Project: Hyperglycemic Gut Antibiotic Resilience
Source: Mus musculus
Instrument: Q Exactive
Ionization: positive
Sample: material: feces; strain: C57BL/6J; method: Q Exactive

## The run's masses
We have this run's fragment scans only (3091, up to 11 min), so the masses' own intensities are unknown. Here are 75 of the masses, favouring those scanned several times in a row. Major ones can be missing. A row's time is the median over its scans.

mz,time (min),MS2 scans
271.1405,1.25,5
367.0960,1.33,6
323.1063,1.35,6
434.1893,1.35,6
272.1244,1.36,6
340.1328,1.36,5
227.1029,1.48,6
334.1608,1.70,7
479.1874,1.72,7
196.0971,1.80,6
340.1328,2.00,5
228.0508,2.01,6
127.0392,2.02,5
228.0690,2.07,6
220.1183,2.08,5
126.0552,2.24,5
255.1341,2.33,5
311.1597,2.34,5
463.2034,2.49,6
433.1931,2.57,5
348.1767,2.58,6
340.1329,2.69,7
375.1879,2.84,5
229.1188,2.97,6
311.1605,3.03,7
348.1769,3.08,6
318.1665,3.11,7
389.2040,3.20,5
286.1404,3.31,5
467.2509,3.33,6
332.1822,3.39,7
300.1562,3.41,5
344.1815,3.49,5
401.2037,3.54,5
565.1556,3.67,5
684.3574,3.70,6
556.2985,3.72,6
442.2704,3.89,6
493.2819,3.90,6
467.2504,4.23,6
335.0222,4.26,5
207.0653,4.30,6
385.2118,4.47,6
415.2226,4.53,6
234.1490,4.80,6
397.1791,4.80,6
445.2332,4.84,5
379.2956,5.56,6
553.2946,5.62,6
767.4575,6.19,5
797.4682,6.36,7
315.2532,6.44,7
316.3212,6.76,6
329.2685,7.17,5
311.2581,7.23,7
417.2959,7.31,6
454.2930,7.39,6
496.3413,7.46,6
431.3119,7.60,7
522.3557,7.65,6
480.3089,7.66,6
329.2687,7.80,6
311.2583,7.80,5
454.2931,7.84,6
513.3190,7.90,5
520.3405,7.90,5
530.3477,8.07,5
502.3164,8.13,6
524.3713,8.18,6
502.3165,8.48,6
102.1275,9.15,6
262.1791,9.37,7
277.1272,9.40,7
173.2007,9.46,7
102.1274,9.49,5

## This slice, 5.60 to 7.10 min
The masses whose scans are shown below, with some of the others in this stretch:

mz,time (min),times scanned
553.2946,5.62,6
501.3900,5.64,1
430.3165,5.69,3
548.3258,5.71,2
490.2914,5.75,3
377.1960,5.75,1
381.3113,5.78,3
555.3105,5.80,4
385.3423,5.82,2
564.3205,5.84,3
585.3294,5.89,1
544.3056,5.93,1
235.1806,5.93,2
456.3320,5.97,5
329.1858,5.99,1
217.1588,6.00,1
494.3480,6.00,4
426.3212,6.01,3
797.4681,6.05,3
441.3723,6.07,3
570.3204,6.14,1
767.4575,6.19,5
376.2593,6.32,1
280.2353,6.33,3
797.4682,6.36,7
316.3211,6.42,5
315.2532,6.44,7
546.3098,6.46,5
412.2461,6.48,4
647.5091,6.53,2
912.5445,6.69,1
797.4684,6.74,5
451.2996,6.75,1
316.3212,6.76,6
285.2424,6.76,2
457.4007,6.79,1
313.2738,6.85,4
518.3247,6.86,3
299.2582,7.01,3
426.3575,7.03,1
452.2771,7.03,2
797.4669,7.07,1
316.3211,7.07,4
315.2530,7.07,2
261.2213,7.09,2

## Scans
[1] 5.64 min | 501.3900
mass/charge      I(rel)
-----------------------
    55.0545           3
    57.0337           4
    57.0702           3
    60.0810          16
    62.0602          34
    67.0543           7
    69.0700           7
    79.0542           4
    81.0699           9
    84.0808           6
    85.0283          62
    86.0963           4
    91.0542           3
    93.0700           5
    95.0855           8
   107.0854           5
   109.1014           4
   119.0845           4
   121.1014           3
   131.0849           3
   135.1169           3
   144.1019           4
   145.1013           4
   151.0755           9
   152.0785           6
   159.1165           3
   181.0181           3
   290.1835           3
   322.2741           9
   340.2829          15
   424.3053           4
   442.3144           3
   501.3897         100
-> Likely formula C27H52N2O6 ([M+H]+, ion C27H53N2O6+). Class: Fatty Acyls.
Assigned peaks:
  m/z 55.0545 C4H7+
  m/z 57.0337 C3H5O+
  m/z 57.0702 C4H9+
  m/z 60.0810 C3H10N+
  m/z 62.0602 C2H8NO+
  m/z 67.0543 C5H7+
  m/z 69.0700 C5H9+
  m/z 79.0542 C6H7+
  m/z 81.0699 C6H9+
  m/z 84.0808 C5H10N+
  m/z 85.0283 C4H5O2+
  m/z 86.0963 C5H12N+
  m/z 91.0542 C7H7+
  m/z 93.0700 C7H9+
  m/z 95.0855 C7H11+
  m/z 107.0854 C8H11+
  m/z 109.1014 C8H13+
  m/z 121.1014 C9H13+
  m/z 131.0849 C10H11+
  m/z 135.1169 C10H15+
  m/z 144.1019 C7H14NO2+
  m/z 145.1013 C11H13+
  m/z 151.0755 C9H11O2+
  m/z 159.1165 C12H15+
  m/z 322.2741 C20H36NO2+
  m/z 340.2829 C20H38NO3+
  m/z 424.3053 C24H42NO5+
  m/z 442.3144 C24H44NO6+ loss of C3H9N
  m/z 501.3897 C27H53N2O6+ (precursor)

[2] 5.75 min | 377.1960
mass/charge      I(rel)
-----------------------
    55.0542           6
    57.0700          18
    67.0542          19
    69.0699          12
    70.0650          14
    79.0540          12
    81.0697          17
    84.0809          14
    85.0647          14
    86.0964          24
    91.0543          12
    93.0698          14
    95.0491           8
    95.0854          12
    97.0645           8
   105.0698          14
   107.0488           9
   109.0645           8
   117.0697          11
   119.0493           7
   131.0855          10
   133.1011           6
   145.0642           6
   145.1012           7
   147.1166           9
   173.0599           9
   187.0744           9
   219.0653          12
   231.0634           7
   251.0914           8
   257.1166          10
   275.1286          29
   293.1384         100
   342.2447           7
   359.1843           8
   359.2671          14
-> By mass alone: 147.1166 C11H15+, 145.1012 C11H13+, 133.1011 C10H13+, 131.0855 C10H11+, 117.0697 C9H9+, 105.0698 C8H9+, 95.0854 C7H11+, 95.0491 C6H7O+, 93.0698 C7H9+, 91.0543 C7H7+, 86.0964 C5H12N+, 85.0647 C5H9O+, 84.0809 C5H10N+, 81.0697 C6H9+, 79.0540 C6H7+, 70.0650 C4H8N+, 69.0699 C5H9+, 67.0542 C5H7+, 57.0700 C4H9+, 55.0542 C4H7+.

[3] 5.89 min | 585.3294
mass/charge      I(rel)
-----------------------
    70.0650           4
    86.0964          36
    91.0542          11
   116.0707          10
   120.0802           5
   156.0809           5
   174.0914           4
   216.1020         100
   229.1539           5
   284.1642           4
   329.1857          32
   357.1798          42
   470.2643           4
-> By mass alone: 120.0802 C8H10N+, 116.0707 C5H10NO2+, 91.0542 C7H7+, 86.0964 C5H12N+.

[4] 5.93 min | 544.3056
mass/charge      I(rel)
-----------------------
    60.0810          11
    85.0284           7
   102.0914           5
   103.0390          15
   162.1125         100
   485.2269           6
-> By mass alone: 162.1125 C7H16NO3+, 103.0390 C4H7O3+, 85.0284 C4H5O2+, 60.0810 C3H10N+. Formula candidates: C34H42NO5+, score 0.48.

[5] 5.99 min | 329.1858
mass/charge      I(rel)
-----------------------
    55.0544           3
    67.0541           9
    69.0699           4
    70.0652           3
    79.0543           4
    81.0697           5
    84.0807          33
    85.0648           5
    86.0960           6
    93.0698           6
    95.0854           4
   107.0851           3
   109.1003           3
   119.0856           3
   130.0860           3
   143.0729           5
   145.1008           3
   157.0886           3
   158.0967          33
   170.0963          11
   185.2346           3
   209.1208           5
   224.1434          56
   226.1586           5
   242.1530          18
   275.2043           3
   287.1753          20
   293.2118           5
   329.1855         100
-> Likely formula C19H24N2O3 ([M+H]+, ion C19H25N2O3+). Class: Carboxylic acids and derivatives.
Assigned peaks:
  m/z 55.0544 C4H7+
  m/z 67.0541 C5H7+
  m/z 69.0699 C5H9+
  m/z 70.0652 C4H8N+
  m/z 79.0543 C6H7+
  m/z 81.0697 C6H9+
  m/z 84.0807 C5H10N+
  m/z 85.0648 C5H9O+
  m/z 86.0960 C5H12N+
  m/z 93.0698 C7H9+
  m/z 95.0854 C7H11+
  m/z 107.0851 C8H11+
  m/z 109.1003 C8H13+
  m/z 119.0856 C9H11+
  m/z 130.0860 C6H12NO2+
  m/z 145.1008 C11H13+
  m/z 158.0967 C11H12N+
  m/z 170.0963 C12H12N+
  m/z 224.1434 C16H18N+
  m/z 226.1586 C16H20N+
  m/z 242.1530 C16H20NO+ loss of C3H5NO2
  m/z 287.1753 C17H23N2O2+ loss of C2H2O
  m/z 329.1855 C19H25N2O3+ (precursor)

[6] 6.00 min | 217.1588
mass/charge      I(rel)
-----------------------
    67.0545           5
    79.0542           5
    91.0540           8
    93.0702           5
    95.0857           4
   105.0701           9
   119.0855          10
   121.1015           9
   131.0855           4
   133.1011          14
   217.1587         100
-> The ion is C15H21O+.
Assigned peaks:
  m/z 67.0545 C5H7+
  m/z 79.0542 C6H7+
  m/z 91.0540 C7H7+
  m/z 93.0702 C7H9+
  m/z 95.0857 C7H11+
  m/z 105.0701 C8H9+
  m/z 119.0855 C9H11+ loss of C6H10O
  m/z 121.1015 C9H13+ loss of C6H8O
  m/z 131.0855 C10H11+ loss of C5H10O
  m/z 133.1011 C10H13+ loss of C5H8O
  m/z 217.1587 C15H21O+ (precursor)

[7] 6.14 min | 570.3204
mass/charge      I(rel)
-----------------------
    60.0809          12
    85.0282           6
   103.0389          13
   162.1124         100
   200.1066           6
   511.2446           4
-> By mass alone: 162.1124 C7H16NO3+, 103.0389 C4H7O3+, 85.0282 C4H5O2+, 60.0809 C3H10N+.

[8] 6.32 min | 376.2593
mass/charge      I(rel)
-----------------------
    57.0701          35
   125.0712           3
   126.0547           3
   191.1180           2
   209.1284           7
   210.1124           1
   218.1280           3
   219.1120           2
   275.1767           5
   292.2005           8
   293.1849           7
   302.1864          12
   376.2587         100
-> Likely CC(C)(C)C(=O)Nc1cc(NC(=O)C(C)(C)C)cc(NC(=O)C(C)(C)C)c1 (C21H33N3O3, [M+H]+). Class: Benzene and substituted derivatives.
Assigned peaks:
  m/z 57.0701 C4H9+ (piece *C(C)(C)C)
  m/z 125.0712 C6H9N2O+
  m/z 126.0547 C6H8NO2+
  m/z 191.1180 C11H15N2O+
  m/z 209.1284 C11H17N2O2+
  m/z 210.1124 C11H16NO3+
  m/z 218.1280 C12H16N3O+
  m/z 219.1120 C12H15N2O2+
  m/z 292.2005 C16H26N3O2+ (piece *Nc1cc(NC(=O)C(C)(C)C)cc(NC(=O)C(C)(C)C)c1)
  m/z 293.1849 C16H25N2O3+ loss of C5H9N
  m/z 302.1864 C17H24N3O2+ loss of C4H10O
  m/z 376.2587 C21H34N3O3+ (precursor)
Chance of each structure for C21H33N3O3 [M+H]+:
  75% CC(C)(C)C(=O)Nc1cc(NC(=O)C(C)(C)C)cc(NC(=O)C(C)(C)C)c1
  25% other

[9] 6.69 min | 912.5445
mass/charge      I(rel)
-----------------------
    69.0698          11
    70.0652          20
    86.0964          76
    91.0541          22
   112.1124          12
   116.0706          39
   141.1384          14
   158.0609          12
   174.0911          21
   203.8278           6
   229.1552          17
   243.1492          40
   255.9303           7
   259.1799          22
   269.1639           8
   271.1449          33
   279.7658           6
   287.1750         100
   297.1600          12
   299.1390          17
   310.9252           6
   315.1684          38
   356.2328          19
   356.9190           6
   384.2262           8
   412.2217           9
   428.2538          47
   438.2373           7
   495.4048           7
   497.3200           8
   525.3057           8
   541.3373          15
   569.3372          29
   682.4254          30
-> By mass alone: 141.1384 C8H17N2+, 116.0706 C5H10NO2+, 112.1124 C7H14N+, 91.0541 C7H7+, 86.0964 C5H12N+, 70.0652 C4H8N+, 69.0698 C5H9+.

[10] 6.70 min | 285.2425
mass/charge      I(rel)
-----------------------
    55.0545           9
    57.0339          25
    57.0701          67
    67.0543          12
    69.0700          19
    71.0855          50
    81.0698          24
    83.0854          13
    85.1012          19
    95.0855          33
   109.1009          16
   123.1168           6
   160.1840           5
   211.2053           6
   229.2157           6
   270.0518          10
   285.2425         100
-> The ion is C17H33O3+. Class: Glycerolipids.
Assigned peaks:
  m/z 55.0545 C4H7+
  m/z 57.0339 C3H5O+
  m/z 57.0701 C4H9+
  m/z 67.0543 C5H7+
  m/z 69.0700 C5H9+
  m/z 71.0855 C5H11+
  m/z 81.0698 C6H9+
  m/z 83.0854 C6H11+
  m/z 85.1012 C6H13+
  m/z 95.0855 C7H11+
  m/z 109.1009 C8H13+
  m/z 123.1168 C9H15+
  m/z 211.2053 C14H27O+ loss of C3H6O2
  m/z 229.2157 C14H29O2+ loss of C3H4O
  m/z 285.2425 C17H33O3+ (precursor)

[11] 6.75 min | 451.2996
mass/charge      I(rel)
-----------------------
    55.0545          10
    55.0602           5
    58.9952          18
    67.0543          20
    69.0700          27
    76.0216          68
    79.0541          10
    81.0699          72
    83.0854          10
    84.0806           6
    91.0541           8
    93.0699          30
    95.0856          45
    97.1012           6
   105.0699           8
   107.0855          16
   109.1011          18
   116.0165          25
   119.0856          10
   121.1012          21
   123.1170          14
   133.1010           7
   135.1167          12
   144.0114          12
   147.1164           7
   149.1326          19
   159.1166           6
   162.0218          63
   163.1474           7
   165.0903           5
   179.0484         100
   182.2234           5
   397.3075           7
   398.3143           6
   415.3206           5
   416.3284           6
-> Likely formula C25H42N2O3S ([M+H]+, ion C25H43N2O3S+). Class: Carboxylic acids and derivatives.
Assigned peaks:
  m/z 55.0545 C4H7+
  m/z 58.9952 C2H3S+
  m/z 67.0543 C5H7+
  m/z 69.0700 C5H9+
  m/z 76.0216 C2H6NS+
  m/z 79.0541 C6H7+
  m/z 81.0699 C6H9+
  m/z 83.0854 C6H11+
  m/z 84.0806 C5H10N+
  m/z 91.0541 C7H7+
  m/z 93.0699 C7H9+
  m/z 95.0856 C7H11+
  m/z 97.1012 C7H13+
  m/z 105.0699 C8H9+
  m/z 107.0855 C8H11+
  m/z 109.1011 C8H13+
  m/z 116.0165 C4H6NOS+
  m/z 119.0856 C9H11+
  m/z 121.1012 C9H13+
  m/z 123.1170 C9H15+
  m/z 133.1010 C10H13+
  m/z 135.1167 C10H15+
  m/z 144.0114 C5H6NO2S+
  m/z 147.1164 C11H15+
  m/z 149.1326 C11H17+
  m/z 159.1166 C12H15+
  m/z 162.0218 C5H8NO3S+
  m/z 163.1474 C12H19+
  m/z 165.0903 C10H13O2+
Chance of each structure for C25H42N2O3S [M+H]+:
  47% S-[(2E,6E,10E)-geranylgeranyl]-cysteinylglycine, CC(C)=CCCC(C)=CCCC(C)=CCCC(C)=CCSCC(N)C(=O)NCC(=O)O
  53% other

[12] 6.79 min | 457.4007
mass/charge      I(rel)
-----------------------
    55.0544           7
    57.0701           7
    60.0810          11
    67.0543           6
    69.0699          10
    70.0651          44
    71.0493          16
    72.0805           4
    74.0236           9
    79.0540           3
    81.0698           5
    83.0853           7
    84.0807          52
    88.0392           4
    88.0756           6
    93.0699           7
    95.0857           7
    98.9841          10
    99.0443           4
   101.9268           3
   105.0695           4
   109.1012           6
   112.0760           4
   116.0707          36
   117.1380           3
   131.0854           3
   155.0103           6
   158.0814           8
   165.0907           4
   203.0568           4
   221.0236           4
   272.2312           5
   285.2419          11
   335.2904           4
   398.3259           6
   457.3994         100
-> Neutral losses: C3H9N to 398.3259. Formula candidates: C26H53N2O4+, score 0.55. The first would be C26H52N2O4 as [M+H]+. If C26H53N2O4+: peaks explained: 398.3259 C23H44NO4+, 335.2904 C17H39N2O4+, 285.2419 C17H33O3+, 165.0907 C10H13O2+, 158.0814 C7H12NO3+, 131.0854 C10H11+, 117.1380 C6H17N2+, 116.0707 C5H10NO2+, 112.0760 C6H10NO+, 109.1012 C8H13+, 105.0695 C8H9+, 99.0443 C5H7O2+, 95.0857 C7H11+, 93.0699 C7H9+, 88.0756 C4H10NO+, 88.0392 C3H6NO2+, 84.0807 C5H10N+, 83.0853 C6H11+, 81.0698 C6H9+, 79.0540 C6H7+, 74.0236 C2H4NO2+, 72.0805 C4H10N+, 71.0493 C4H7O+, 70.0651 C4H8N+, 69.0699 C5H9+, 67.0543 C5H7+, 60.0810 C3H10N+, 57.0701 C4H9+, 55.0544 C4H7+.

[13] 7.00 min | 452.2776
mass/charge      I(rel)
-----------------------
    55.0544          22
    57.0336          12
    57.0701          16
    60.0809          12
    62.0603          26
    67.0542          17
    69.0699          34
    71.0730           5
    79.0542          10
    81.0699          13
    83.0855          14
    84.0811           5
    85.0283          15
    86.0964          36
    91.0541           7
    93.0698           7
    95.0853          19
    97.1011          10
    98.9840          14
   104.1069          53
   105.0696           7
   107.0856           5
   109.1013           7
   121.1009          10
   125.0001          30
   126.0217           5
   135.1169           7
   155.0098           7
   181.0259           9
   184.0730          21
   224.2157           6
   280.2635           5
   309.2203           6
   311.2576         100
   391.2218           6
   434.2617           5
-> The ion is C21H43NO7P+. Class: Glycerophospholipids.
Assigned peaks:
  m/z 55.0544 C4H7+
  m/z 57.0336 C3H5O+
  m/z 57.0701 C4H9+
  m/z 60.0809 C3H10N+
  m/z 62.0603 C2H8NO+
  m/z 67.0542 C5H7+
  m/z 69.0699 C5H9+
  m/z 79.0542 C6H7+
  m/z 81.0699 C6H9+
  m/z 83.0855 C6H11+
  m/z 84.0811 C5H10N+
  m/z 85.0283 C4H5O2+
  m/z 86.0964 C5H12N+
  m/z 91.0541 C7H7+
  m/z 93.0698 C7H9+
  m/z 95.0853 C7H11+
  m/z 97.1011 C7H13+
  m/z 98.9840 H4O4P+
  m/z 104.1069 C5H14NO+
  m/z 105.0696 C8H9+
  m/z 107.0856 C8H11+
  m/z 109.1013 C8H13+
  m/z 121.1009 C9H13+
  m/z 125.0001 C2H6O4P+
  m/z 135.1169 C10H15+
  m/z 155.0098 C3H8O5P+
  m/z 181.0259 C5H10O5P+
  m/z 184.0730 C5H15NO4P+
  m/z 280.2635 C18H34NO+
  m/z 309.2203 C15H34O4P+
  m/z 311.2576 C19H35O3+

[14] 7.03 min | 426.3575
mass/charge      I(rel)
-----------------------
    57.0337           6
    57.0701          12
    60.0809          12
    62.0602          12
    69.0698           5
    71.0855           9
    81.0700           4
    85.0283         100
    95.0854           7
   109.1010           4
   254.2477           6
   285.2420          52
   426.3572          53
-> Level 3: CAR 18:1 | C25H47NO4 | [M+H]+.
Assigned peaks:
  m/z 57.0337 C3H5O+
  m/z 57.0701 C4H9+
  m/z 60.0809 C3H10N+
  m/z 62.0602 C2H8NO+
  m/z 69.0698 C5H9+
  m/z 71.0855 C5H11+
  m/z 81.0700 C6H9+
  m/z 85.0283 C4H5O2+
  m/z 95.0854 C7H11+
  m/z 109.1010 C8H13+
  m/z 254.2477 C16H32NO+
  m/z 285.2420 C17H33O3+
  m/z 426.3572 C25H48NO4+ (precursor)

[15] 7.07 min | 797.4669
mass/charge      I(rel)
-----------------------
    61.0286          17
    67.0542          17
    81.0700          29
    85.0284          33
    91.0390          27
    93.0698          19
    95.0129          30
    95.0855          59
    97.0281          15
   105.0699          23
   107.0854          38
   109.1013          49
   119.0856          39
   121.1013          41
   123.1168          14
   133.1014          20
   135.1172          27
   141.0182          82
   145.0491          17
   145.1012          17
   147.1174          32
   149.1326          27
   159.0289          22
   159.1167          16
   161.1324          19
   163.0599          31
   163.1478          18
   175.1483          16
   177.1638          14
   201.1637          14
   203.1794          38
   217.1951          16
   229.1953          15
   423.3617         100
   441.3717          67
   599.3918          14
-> Tentatively Soyasaponin III, CC1(C)CC(O)C2(C)CCC3(C)C(=CCC4C5(C)CCC(OC6OC(C(=O)O)C(O)C(O)C6OC6OC(CO)C(O)C(O)C6O)C(C)(CO)C5CCC43C)C2C1 or a related isomer (C42H68O14, [M+H]+).
Assigned peaks:
  m/z 61.0286 C2H5O2+
  m/z 67.0542 C5H7+
  m/z 81.0700 C6H9+
  m/z 85.0284 C4H5O2+
  m/z 91.0390 C3H7O3+
  m/z 93.0698 C7H9+
  m/z 95.0129 C5H3O2+
  m/z 95.0855 C7H11+
  m/z 97.0281 C5H5O2+
  m/z 105.0699 C8H9+
  m/z 107.0854 C8H11+
  m/z 109.1013 C8H13+
  m/z 119.0856 C9H11+
  m/z 121.1013 C9H13+
  m/z 123.1168 C9H15+
  m/z 133.1014 C10H13+
  m/z 135.1172 C10H15+
  m/z 141.0182 C6H5O4+
  m/z 145.0491 C6H9O4+
  m/z 145.1012 C11H13+
  m/z 147.1174 C11H15+
  m/z 149.1326 C11H17+
  m/z 159.0289 C6H7O5+
  m/z 159.1167 C12H15+
  m/z 161.1324 C12H17+
  m/z 163.0599 C6H11O5+
  m/z 163.1478 C12H19+
  m/z 175.1483 C13H19+
  m/z 177.1638 C13H21+
  m/z 201.1637 C15H21+
  m/z 203.1794 C15H23+
  m/z 217.1951 C16H25+
  m/z 229.1953 C17H25+
  m/z 423.3617 C30H47O+
  m/z 441.3717 C30H49O2+
  m/z 599.3918 C36H55O7+
Chance of each structure for C42H68O14 [M+H]+:
  29% Soyasaponin III, CC1(C)CC(O)C2(C)CCC3(C)C(=CCC4C5(C)CCC(OC6OC(C(=O)O)C(O)C(O)C6OC6OC(CO)C(O)C(O)C6O)C(C)(CO)C5CCC43C)C2C1
  71% other

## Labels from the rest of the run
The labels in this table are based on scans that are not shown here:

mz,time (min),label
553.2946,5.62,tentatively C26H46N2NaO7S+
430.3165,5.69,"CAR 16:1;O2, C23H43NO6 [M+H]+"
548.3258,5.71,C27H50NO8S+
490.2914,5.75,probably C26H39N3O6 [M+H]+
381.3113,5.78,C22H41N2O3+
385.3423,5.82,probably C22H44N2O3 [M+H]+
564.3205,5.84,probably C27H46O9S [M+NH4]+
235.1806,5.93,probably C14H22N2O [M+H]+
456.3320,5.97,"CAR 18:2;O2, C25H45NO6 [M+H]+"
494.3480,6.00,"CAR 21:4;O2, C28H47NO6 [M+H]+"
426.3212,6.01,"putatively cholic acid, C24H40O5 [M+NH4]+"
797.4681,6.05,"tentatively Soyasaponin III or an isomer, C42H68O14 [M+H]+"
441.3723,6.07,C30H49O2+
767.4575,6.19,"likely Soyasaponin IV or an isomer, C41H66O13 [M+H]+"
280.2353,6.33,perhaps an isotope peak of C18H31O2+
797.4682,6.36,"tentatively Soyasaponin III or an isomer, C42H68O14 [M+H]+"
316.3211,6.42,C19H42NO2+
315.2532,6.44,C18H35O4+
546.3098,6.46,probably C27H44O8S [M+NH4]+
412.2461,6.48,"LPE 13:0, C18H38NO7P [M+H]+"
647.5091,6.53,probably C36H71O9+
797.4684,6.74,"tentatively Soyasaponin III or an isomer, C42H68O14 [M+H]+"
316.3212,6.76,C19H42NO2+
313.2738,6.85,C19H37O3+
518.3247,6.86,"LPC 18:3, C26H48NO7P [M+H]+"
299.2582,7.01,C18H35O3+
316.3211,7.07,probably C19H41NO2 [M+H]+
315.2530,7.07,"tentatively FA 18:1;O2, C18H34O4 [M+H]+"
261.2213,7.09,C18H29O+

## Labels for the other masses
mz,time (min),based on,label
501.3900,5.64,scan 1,probably C27H52N2O6 [M+H]+
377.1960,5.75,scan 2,unknown
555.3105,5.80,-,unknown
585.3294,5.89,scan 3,unknown
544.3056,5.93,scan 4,unknown
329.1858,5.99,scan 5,probably C19H24N2O3 [M+H]+
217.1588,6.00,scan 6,C15H21O+
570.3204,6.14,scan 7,unknown
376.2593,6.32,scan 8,"likely CC(C)(C)C(=O)Nc1cc(NC(=O)C(C)(C)C)cc(NC(=O)C(C)(C)C)c1, C21H33N3O3 [M+H]+, usually a lab contaminant"
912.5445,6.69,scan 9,unknown
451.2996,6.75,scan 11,probably C25H42N2O3S [M+H]+
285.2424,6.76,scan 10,C17H33O3+
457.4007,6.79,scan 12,unknown
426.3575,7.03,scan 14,"CAR 18:1, C25H47NO4 [M+H]+"
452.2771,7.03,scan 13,C21H43NO7P+
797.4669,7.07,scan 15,"tentatively Soyasaponin III or an isomer, C42H68O14 [M+H]+"